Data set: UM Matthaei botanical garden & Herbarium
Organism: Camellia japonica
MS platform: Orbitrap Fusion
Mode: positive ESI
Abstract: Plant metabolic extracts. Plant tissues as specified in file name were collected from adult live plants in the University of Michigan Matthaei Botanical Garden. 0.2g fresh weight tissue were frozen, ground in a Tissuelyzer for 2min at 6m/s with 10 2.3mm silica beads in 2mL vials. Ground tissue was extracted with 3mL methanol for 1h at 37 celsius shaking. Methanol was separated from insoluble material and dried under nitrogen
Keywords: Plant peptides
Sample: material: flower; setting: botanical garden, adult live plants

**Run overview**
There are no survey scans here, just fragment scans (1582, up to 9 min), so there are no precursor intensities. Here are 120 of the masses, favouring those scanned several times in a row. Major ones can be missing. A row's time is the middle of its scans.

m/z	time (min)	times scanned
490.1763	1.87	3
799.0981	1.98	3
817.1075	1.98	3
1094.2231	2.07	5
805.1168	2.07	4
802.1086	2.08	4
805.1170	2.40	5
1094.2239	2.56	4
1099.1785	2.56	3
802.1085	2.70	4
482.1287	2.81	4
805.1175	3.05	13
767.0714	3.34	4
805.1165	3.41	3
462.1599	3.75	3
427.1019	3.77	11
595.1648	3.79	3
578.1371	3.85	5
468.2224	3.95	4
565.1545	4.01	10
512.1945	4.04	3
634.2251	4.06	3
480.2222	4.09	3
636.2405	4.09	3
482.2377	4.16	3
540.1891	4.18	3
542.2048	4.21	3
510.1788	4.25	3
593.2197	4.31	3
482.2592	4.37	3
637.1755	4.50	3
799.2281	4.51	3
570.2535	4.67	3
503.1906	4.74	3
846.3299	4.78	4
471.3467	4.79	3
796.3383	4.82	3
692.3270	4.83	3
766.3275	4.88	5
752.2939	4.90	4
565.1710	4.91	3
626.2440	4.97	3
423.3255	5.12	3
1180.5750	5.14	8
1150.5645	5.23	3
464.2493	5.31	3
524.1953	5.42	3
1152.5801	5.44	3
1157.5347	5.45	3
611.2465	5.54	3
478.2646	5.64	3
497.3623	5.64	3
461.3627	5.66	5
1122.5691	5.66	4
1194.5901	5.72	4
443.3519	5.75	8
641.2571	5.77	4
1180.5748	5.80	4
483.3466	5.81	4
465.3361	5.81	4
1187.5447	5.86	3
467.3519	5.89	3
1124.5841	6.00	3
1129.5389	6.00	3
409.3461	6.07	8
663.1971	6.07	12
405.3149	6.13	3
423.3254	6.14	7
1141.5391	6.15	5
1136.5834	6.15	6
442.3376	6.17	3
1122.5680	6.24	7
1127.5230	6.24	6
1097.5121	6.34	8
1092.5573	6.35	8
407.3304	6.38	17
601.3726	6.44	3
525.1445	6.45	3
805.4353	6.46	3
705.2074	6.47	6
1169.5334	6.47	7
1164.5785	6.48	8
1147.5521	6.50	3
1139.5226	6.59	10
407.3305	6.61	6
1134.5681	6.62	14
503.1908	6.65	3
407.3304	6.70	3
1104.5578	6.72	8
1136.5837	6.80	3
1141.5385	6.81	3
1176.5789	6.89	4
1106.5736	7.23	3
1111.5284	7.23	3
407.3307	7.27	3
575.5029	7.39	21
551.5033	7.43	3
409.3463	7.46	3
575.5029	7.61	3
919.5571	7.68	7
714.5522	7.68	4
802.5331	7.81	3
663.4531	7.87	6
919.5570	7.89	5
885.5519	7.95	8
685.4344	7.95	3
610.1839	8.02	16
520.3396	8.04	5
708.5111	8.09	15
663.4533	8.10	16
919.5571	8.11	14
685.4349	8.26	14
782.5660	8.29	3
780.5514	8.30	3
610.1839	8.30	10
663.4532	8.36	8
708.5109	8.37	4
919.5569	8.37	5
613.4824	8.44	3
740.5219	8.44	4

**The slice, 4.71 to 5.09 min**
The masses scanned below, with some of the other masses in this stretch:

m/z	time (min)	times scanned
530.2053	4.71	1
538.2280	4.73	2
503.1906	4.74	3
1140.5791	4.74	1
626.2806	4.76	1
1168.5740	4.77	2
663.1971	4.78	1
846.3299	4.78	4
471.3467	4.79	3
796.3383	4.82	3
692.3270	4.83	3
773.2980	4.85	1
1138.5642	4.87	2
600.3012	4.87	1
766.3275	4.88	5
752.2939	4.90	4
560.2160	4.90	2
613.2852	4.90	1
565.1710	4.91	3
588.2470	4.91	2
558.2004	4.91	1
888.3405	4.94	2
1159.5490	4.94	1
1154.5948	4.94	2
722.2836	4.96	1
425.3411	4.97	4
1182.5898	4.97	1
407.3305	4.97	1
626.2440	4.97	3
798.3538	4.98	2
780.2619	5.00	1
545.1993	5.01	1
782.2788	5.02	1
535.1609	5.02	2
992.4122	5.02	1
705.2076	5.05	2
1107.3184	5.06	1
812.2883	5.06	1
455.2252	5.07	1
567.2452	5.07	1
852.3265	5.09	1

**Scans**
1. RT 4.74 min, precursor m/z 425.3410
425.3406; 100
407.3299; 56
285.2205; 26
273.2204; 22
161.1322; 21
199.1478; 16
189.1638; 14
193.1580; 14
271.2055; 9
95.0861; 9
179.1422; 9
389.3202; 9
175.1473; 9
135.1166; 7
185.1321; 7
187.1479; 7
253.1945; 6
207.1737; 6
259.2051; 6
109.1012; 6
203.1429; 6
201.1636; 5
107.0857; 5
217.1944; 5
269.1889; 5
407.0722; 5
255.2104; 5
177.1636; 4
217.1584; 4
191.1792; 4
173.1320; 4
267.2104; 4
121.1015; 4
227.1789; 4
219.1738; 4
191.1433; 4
The ion is C29H45O2+. May be an in-source fragment.
Annotated peaks: 95.0861: C7H11+; 107.0857: C8H11+; 109.1012: C8H13+; 121.1015: C9H13+; 135.1166: C10H15+; 161.1322: C12H17+; 173.1320: C13H17+; 175.1473: C13H19+; 177.1636: C13H21+; 179.1422: C12H19O+; 185.1321: C14H17+; 187.1479: C14H19+; 189.1638: C14H21+; 191.1433: C13H19O+; 191.1792: C14H23+; 193.1580: C13H21O+; 199.1478: C15H19+; 201.1636: C15H21+; 203.1429: C14H19O+; 207.1737: C14H23O+; 217.1584: C15H21O+; 217.1944: C16H25+; 219.1738: C15H23O+; 227.1789: C17H23+; 253.1945: C19H25+; 255.2104: C19H27+; 259.2051: C18H27O+; 267.2104: C20H27+; 271.2055: C19H27O+; 285.2205: C20H29O+; 389.3202: C29H41+ (loss of 2 H2O); 407.3299: C29H43O+ (loss of H2O); 425.3406: precursor

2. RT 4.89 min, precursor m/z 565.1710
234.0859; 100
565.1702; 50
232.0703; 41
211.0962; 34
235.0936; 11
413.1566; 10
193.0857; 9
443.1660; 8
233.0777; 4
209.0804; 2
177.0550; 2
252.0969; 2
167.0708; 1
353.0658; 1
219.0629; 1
C25H34NaO11S+; most likely C25H34O11S as [M+Na]+. No structure assigned.
Annotated peaks: 193.0857: C11H13O3+; 211.0962: C11H15O4+; 232.0703: C11H13NaO4+•; 234.0859: C11H15NaO4+•; 235.0936: C11H16NaO4+; 413.1566: C21H26NaO7+; 565.1702: precursor

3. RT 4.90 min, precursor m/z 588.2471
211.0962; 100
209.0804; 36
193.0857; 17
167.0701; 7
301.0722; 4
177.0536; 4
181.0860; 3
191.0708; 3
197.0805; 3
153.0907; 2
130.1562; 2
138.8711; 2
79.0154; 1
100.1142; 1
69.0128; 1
Ranked ion formulas (unconfirmed): C21H43NNaO16+ 0.21.

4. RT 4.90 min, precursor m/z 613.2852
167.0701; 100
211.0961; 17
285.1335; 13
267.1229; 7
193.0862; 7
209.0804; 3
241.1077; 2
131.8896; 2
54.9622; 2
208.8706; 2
Ion formula probably C30H45O13+.
Annotated peaks: 167.0701: C9H11O3+; 193.0862: C11H13O3+; 211.0961: C11H15O4+; 267.1229: C14H19O5+; 285.1335: C14H21O6+

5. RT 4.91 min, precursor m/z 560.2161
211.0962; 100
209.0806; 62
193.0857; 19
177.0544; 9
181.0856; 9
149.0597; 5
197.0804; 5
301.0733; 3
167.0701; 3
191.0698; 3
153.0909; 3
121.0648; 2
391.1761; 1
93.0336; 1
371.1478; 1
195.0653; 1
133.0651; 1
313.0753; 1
Elutes with scan 2, and together they fit one molecule, C25H34O11S, as [M+Na]+ there and [M+NH4]+ here. So this ion is probably C25H38NO11S+.
Annotated peaks: 149.0597: C9H9O2+; 177.0544: C10H9O3+; 181.0856: C10H13O3+; 193.0857: C11H13O3+; 197.0804: C10H13O4+; 209.0806: C11H13O4+; 211.0962: C11H15O4+

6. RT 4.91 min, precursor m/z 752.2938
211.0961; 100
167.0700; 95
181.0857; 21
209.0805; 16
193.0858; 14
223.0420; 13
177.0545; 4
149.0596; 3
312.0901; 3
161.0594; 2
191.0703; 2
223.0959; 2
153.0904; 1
Ion formula probably C36H50NO14S+.
Annotated peaks: 167.0700: C9H11O3+; 177.0545: C10H9O3+; 181.0857: C10H13O3+; 193.0858: C11H13O3+; 209.0805: C11H13O4+; 211.0961: C11H15O4+; 223.0420: C11H11O3S+

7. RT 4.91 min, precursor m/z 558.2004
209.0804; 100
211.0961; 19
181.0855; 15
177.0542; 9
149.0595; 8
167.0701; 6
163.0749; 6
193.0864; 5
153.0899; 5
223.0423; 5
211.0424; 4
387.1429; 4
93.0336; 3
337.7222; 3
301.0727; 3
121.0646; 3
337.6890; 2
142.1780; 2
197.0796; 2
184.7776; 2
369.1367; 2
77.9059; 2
C25H36NO11S+; most likely C25H32O11S as [M+NH4]+. No structure assigned.
Annotated peaks: 149.0595: C9H9O2+; 163.0749: C10H11O2+; 167.0701: C9H11O3+; 177.0542: C10H9O3+; 181.0855: C10H13O3+; 193.0864: C11H13O3+; 209.0804: C11H13O4+; 211.0961: C11H15O4+; 223.0423: C11H11O3S+

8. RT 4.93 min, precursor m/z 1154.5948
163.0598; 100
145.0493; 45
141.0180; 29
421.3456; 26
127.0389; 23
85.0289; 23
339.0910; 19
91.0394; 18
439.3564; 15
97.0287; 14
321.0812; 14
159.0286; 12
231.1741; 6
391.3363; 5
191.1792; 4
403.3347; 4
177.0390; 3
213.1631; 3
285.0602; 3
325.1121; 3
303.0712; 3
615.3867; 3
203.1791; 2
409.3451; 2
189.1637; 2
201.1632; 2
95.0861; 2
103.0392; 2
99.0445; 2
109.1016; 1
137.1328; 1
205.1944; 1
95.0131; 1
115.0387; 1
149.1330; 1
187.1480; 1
C54H92NO25+; most likely C54H88O25 as [M+NH4]+. No structure assigned.
Annotated peaks: 85.0289: C4H5O2+; 91.0394: C3H7O3+; 97.0287: C5H5O2+; 127.0389: C6H7O3+; 141.0180: C6H5O4+; 145.0493: C6H9O4+; 159.0286: C6H7O5+; 163.0598: C6H11O5+; 191.1792: C14H23+; 231.1741: C16H23O+; 321.0812: C12H17O10+; 391.3363: C29H43+; 421.3456: C30H45O+; 439.3564: C30H47O2+

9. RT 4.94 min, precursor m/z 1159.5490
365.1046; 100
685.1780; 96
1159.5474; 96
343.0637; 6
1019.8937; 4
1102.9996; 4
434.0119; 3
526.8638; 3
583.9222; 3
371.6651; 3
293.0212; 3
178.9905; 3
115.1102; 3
Appears at about the same time as scan 8, and the two masses fit one molecule, C54H88O25, as [M+NH4]+ there and [M+Na]+ here. So this ion is probably C54H88NaO25+.
Structure candidates for C54H88O25 [M+Na]+, most likely first: 5% CC1(C)CCC2(C(=O)OC3OC(COC4OC(CO)C(O)C(O)C4O)C(O)C(O)C3O)CCC3(C)C(=CCC4C5(C)CC(O)C(OC6OC(CO)C(O)C(OC7OC(CO)C(O)C(O)C7O)C6O)C(C)(CO)C5CCC43C)C2C1; 4% CC1OC(OC2C(O)C(CO)OC(OC3C(C(=O)O)OC(OC4CCC5(C)C(CCC6(C)C5CC=C5C7CC(C)(C)C(O)C(O)C7(CO)C(O)CC56C)C4(C)C)C(OC4OC(CO)C(O)C(O)C4O)C3O)C2O)C(O)C(O)C1O; 4% CC1(C)CCC2(C(=O)OC3OC(CO)C(O)C(O)C3O)CCC3(C)C(=CCC4C5(C)CC(O)C(OC6OC(CO)C(O)C(OC7OC(CO)C(O)C(OC8OC(CO)C(O)C(O)C8O)C7O)C6O)C(C)(CO)C5CCC43C)C2C1; 87% none of these
Annotated peaks: 343.0637: C12H16NaO10+; 365.1046: C12H22NaO11+; 685.1780: C24H38NaO21+; 1159.5474: precursor

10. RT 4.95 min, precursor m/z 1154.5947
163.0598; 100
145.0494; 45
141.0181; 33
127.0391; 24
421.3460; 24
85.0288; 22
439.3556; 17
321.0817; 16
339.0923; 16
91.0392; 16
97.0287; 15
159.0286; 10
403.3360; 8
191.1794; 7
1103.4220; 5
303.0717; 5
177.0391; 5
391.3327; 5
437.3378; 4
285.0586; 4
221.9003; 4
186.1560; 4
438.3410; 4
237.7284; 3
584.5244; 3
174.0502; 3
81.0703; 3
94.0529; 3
C54H92NO25+; most likely C54H88O25 as [M+NH4]+. No structure assigned.
Annotated peaks: 85.0288: C4H5O2+; 91.0392: C3H7O3+; 97.0287: C5H5O2+; 127.0391: C6H7O3+; 141.0181: C6H5O4+; 145.0494: C6H9O4+; 159.0286: C6H7O5+; 163.0598: C6H11O5+; 177.0391: C6H9O6+; 191.1794: C14H23+; 303.0717: C12H15O9+; 321.0817: C12H17O10+; 339.0923: C12H19O11+; 403.3360: C30H43+; 421.3460: C30H45O+

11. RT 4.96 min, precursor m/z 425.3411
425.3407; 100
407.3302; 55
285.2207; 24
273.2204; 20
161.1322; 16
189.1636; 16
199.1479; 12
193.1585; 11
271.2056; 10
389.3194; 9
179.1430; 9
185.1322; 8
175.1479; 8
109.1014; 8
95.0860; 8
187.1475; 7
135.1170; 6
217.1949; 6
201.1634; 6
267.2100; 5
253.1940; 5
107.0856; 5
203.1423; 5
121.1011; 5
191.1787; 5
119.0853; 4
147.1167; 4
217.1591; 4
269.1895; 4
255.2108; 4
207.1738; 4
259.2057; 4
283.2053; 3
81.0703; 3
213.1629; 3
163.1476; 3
The ion is C29H45O2+.
Annotated peaks: 81.0703: C6H9+; 95.0860: C7H11+; 107.0856: C8H11+; 109.1014: C8H13+; 119.0853: C9H11+; 121.1011: C9H13+; 135.1170: C10H15+; 147.1167: C11H15+; 161.1322: C12H17+; 163.1476: C12H19+; 175.1479: C13H19+; 179.1430: C12H19O+; 185.1322: C14H17+; 187.1475: C14H19+; 189.1636: C14H21+; 191.1787: C14H23+; 193.1585: C13H21O+; 199.1479: C15H19+; 201.1634: C15H21+; 203.1423: C14H19O+; 207.1738: C14H23O+; 213.1629: C16H21+; 217.1591: C15H21O+; 217.1949: C16H25+; 255.2108: C19H27+; 259.2057: C18H27O+; 267.2100: C20H27+; 269.1895: C19H25O+; 271.2056: C19H27O+; 283.2053: C20H27O+; 285.2207: C20H29O+; 389.3194: C29H41+ (loss of 2 H2O); 407.3302: C29H43O+ (loss of H2O); 425.3407: precursor

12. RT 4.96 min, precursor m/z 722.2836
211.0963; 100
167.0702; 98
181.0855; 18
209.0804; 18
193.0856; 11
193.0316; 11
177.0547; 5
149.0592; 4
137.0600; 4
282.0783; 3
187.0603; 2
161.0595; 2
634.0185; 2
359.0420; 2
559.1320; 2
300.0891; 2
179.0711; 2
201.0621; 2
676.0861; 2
Ion formula probably C39H45KN3O8+. This ion alone may not settle the call.
Annotated peaks: 149.0592: C9H9O2+; 167.0702: C9H11O3+; 177.0547: C10H9O3+; 181.0855: C10H13O3+; 193.0856: C11H13O3+; 209.0804: C11H13O4+; 211.0963: C11H15O4+

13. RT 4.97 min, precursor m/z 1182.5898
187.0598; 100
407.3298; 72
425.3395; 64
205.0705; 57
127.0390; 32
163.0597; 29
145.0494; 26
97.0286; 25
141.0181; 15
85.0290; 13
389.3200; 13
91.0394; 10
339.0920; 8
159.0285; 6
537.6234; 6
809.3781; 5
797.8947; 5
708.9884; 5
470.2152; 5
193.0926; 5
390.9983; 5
C55H92NO26+; most likely C55H88O26 as [M+NH4]+. No structure assigned. Likely class: Prenol lipids.
Structure candidates for C55H88O26 [M+NH4]+, most likely first: 5% CC(=O)OC1C(O)C(C)OC(OC2C(O)C(C)(C)CC3C4=CCC5C6(C)CCC(OC7OC(C(=O)O)C(O)C(OC8OC(CO)C(O)C8O)C7OC7OC(CO)C(O)C(O)C7O)C(C)(C)C6CCC5(C)C4(C)C(O)C(O)C32CO)C1O; 4% CC(=O)OC1C(O)C(C)OC(OC2C(O)C3(CO)C(CC2(C)C)C2=CCC4C5(C)CCC(OC6OC(C(=O)O)C(O)C(OC7OC(CO)C(O)C7O)C6OC6OC(CO)C(O)C(O)C6O)C(C)(C)C5CCC4(C)C2(C)C(O)C3O)C1O; 3% CC(=O)OC1C(OC2OC(C)C(O)C(O)C2O)C(C)(C)CC2C3=CCC4C5(C)CCC(OC6OC(C(=O)O)C(O)C(OC7OC(CO)C(O)C7O)C6OC6OC(CO)C(O)C(O)C6O)C(C)(C)C5CCC4(C)C3(C)C(O)C(O)C21CO; 88% none of these
Annotated peaks: 85.0290: C4H5O2+; 91.0394: C3H7O3+; 97.0286: C5H5O2+; 127.0390: C6H7O3+; 141.0181: C6H5O4+; 145.0494: C6H9O4+; 159.0285: C6H7O5+; 163.0597: C6H11O5+; 187.0598: C8H11O5+; 205.0705: C8H13O6+; 339.0920: C12H19O11+; 389.3200: C29H41+; 407.3298: C29H43O+; 809.3781: C37H61O19+

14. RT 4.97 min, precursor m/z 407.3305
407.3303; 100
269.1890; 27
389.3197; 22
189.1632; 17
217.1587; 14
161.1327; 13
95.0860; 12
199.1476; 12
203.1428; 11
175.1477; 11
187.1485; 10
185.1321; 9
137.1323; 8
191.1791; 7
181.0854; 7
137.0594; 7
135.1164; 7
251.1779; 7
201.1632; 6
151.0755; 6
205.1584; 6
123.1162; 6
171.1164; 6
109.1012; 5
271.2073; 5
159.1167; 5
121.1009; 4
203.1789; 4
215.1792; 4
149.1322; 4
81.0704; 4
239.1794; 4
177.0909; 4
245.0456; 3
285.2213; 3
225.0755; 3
Ion formula probably C29H43O+.
Annotated peaks: 81.0704: C6H9+; 95.0860: C7H11+; 109.1012: C8H13+; 121.1009: C9H13+; 123.1162: C9H15+; 135.1164: C10H15+; 137.1323: C10H17+; 149.1322: C11H17+; 159.1167: C12H15+; 161.1327: C12H17+; 171.1164: C13H15+; 175.1477: C13H19+; 185.1321: C14H17+; 187.1485: C14H19+; 189.1632: C14H21+; 191.1791: C14H23+; 199.1476: C15H19+; 201.1632: C15H21+; 203.1428: C14H19O+; 203.1789: C15H23+; 205.1584: C14H21O+; 215.1792: C16H23+; 217.1587: C15H21O+; 239.1794: C18H23+; 285.2213: C20H29O+; 389.3197: C29H41+ (loss of H2O); 407.3303: precursor

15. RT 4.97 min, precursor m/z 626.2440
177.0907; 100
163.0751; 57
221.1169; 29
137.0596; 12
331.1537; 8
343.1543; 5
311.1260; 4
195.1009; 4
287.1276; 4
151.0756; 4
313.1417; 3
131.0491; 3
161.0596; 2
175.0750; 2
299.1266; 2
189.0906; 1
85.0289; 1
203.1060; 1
C29H40NO14+; most likely C29H36O14 as [M+NH4]+. No structure assigned.
Structure candidates for C29H36O14 [M+NH4]+, most likely first: 19% COc1cc(C2Oc3c(OC)cc(CCCO)cc3C2COC2OC(COC(=O)CC(=O)O)C(O)C(O)C2O)ccc1O (in silico); 81% none of these
Annotated peaks: 137.0596: C8H9O2+; 163.0751: C10H11O2+; 177.0907: C11H13O2+; 195.1009: C11H15O3+; 221.1169: C13H17O3+; 331.1537: C19H23O5+; 343.1543: C20H23O5+

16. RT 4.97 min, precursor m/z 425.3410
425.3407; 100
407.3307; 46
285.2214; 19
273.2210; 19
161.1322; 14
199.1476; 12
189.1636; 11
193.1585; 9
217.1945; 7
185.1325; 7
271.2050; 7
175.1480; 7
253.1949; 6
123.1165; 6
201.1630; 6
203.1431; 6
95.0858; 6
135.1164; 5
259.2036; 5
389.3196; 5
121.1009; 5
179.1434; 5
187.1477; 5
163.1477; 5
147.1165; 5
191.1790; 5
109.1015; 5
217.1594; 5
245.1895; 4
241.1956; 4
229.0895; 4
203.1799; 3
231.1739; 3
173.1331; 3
The ion is C29H45O2+.
Annotated peaks: 95.0858: C7H11+; 109.1015: C8H13+; 121.1009: C9H13+; 123.1165: C9H15+; 135.1164: C10H15+; 147.1165: C11H15+; 161.1322: C12H17+; 163.1477: C12H19+; 173.1331: C13H17+; 175.1480: C13H19+; 179.1434: C12H19O+; 185.1325: C14H17+; 187.1477: C14H19+; 189.1636: C14H21+; 191.1790: C14H23+; 193.1585: C13H21O+; 199.1476: C15H19+; 201.1630: C15H21+; 203.1431: C14H19O+; 203.1799: C15H23+; 217.1594: C15H21O+; 217.1945: C16H25+; 231.1739: C16H23O+; 241.1956: C18H25+; 245.1895: C17H25O+; 253.1949: C19H25+; 271.2050: C19H27O+; 273.2210: C19H29O+; 285.2214: C20H29O+; 389.3196: C29H41+ (loss of 2 H2O); 407.3307: C29H43O+ (loss of H2O); 425.3407: precursor

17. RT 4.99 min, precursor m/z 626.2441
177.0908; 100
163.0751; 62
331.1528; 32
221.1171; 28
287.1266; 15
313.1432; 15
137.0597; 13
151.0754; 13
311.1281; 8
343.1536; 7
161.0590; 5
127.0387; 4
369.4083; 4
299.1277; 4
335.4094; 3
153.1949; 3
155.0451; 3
C29H40NO14+; most likely C29H36O14 as [M+NH4]+. No structure assigned.
Structure candidates for C29H36O14 [M+NH4]+, most likely first: 19% COc1cc(C2Oc3c(OC)cc(CCCO)cc3C2COC2OC(COC(=O)CC(=O)O)C(O)C(O)C2O)ccc1O (in silico); 81% none of these
Annotated peaks: 127.0387: C6H7O3+; 137.0597: C8H9O2+; 151.0754: C9H11O2+; 161.0590: C10H9O2+; 163.0751: C10H11O2+; 177.0908: C11H13O2+; 221.1171: C13H17O3+; 311.1281: C19H19O4+; 313.1432: C19H21O4+; 343.1536: C20H23O5+

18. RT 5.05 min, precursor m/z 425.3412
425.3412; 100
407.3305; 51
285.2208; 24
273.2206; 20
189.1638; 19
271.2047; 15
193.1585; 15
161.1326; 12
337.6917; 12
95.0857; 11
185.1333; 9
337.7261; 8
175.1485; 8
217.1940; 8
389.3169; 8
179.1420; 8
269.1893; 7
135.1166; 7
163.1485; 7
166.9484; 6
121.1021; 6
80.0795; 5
The ion is C29H45O2+.
Annotated peaks: 95.0857: C7H11+; 121.1021: C9H13+; 135.1166: C10H15+; 161.1326: C12H17+; 163.1485: C12H19+; 175.1485: C13H19+; 185.1333: C14H17+; 189.1638: C14H21+; 193.1585: C13H21O+; 269.1893: C19H25O+; 273.2206: C19H29O+; 285.2208: C20H29O+; 407.3305: C29H43O+ (loss of H2O); 425.3412: precursor

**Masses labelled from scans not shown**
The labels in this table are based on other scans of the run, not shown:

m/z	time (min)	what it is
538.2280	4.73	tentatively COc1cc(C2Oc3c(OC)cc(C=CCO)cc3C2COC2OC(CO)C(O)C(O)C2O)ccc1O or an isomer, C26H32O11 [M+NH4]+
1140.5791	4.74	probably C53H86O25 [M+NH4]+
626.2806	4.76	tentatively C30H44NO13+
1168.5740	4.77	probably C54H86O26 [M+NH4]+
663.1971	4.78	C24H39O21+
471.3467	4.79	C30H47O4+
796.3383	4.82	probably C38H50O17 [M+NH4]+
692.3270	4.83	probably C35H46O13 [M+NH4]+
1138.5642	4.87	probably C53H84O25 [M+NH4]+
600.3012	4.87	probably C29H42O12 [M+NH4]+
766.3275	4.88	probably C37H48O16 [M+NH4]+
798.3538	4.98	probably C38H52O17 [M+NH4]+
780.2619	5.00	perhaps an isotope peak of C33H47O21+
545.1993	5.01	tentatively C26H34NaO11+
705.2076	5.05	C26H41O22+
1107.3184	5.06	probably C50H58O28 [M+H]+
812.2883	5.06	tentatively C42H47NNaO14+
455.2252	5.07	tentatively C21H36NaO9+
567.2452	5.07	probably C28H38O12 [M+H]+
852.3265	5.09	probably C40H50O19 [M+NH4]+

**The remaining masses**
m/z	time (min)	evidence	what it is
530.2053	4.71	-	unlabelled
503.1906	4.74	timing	probably [M+H-H2O]+ of the molecule that gives 538.2280 (C26H32O11)
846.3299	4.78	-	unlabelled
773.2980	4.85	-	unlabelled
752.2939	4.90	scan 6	tentatively C36H50NO14S+
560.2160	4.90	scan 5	probably C25H34O11S [M+NH4]+
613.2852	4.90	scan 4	tentatively C30H45O13+
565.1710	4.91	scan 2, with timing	probably [M+Na]+ of the molecule that gives 560.2160 (C25H34O11S)
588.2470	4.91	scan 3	unlabelled
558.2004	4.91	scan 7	probably C25H32O11S [M+NH4]+
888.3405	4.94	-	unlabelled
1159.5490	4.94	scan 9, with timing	probably [M+Na]+ of the molecule that gives 1154.5948 (C54H88O25)
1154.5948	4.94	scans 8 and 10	probably C54H88O25 [M+NH4]+
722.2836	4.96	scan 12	tentatively C39H45KN3O8+
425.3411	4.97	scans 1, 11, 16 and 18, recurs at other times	C29H45O2+ (perhaps background, or a peak's tail)
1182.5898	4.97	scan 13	probably C55H88O26 [M+NH4]+
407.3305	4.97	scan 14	tentatively C29H43O+
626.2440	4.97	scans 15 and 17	probably C29H36O14 [M+NH4]+
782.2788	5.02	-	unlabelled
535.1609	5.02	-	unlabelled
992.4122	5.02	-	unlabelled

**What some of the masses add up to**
- At 4.73 min, 2 masses probably come from one molecule, tentatively COc1cc(C2Oc3c(OC)cc(C=CCO)cc3C2COC2OC(CO)C(O)C(O)C2O)ccc1O or an isomer (C26H32O11): 538.2280 [M+NH4]+ and 503.1906 [M+H-H2O]+.
- At 4.90 min, 2 masses probably come from one molecule, C25H34O11S: 560.2160 [M+NH4]+ and 565.1710 [M+Na]+.
- At 4.94 min, 2 masses probably come from one molecule, C54H88O25: 1154.5948 [M+NH4]+ and 1159.5490 [M+Na]+.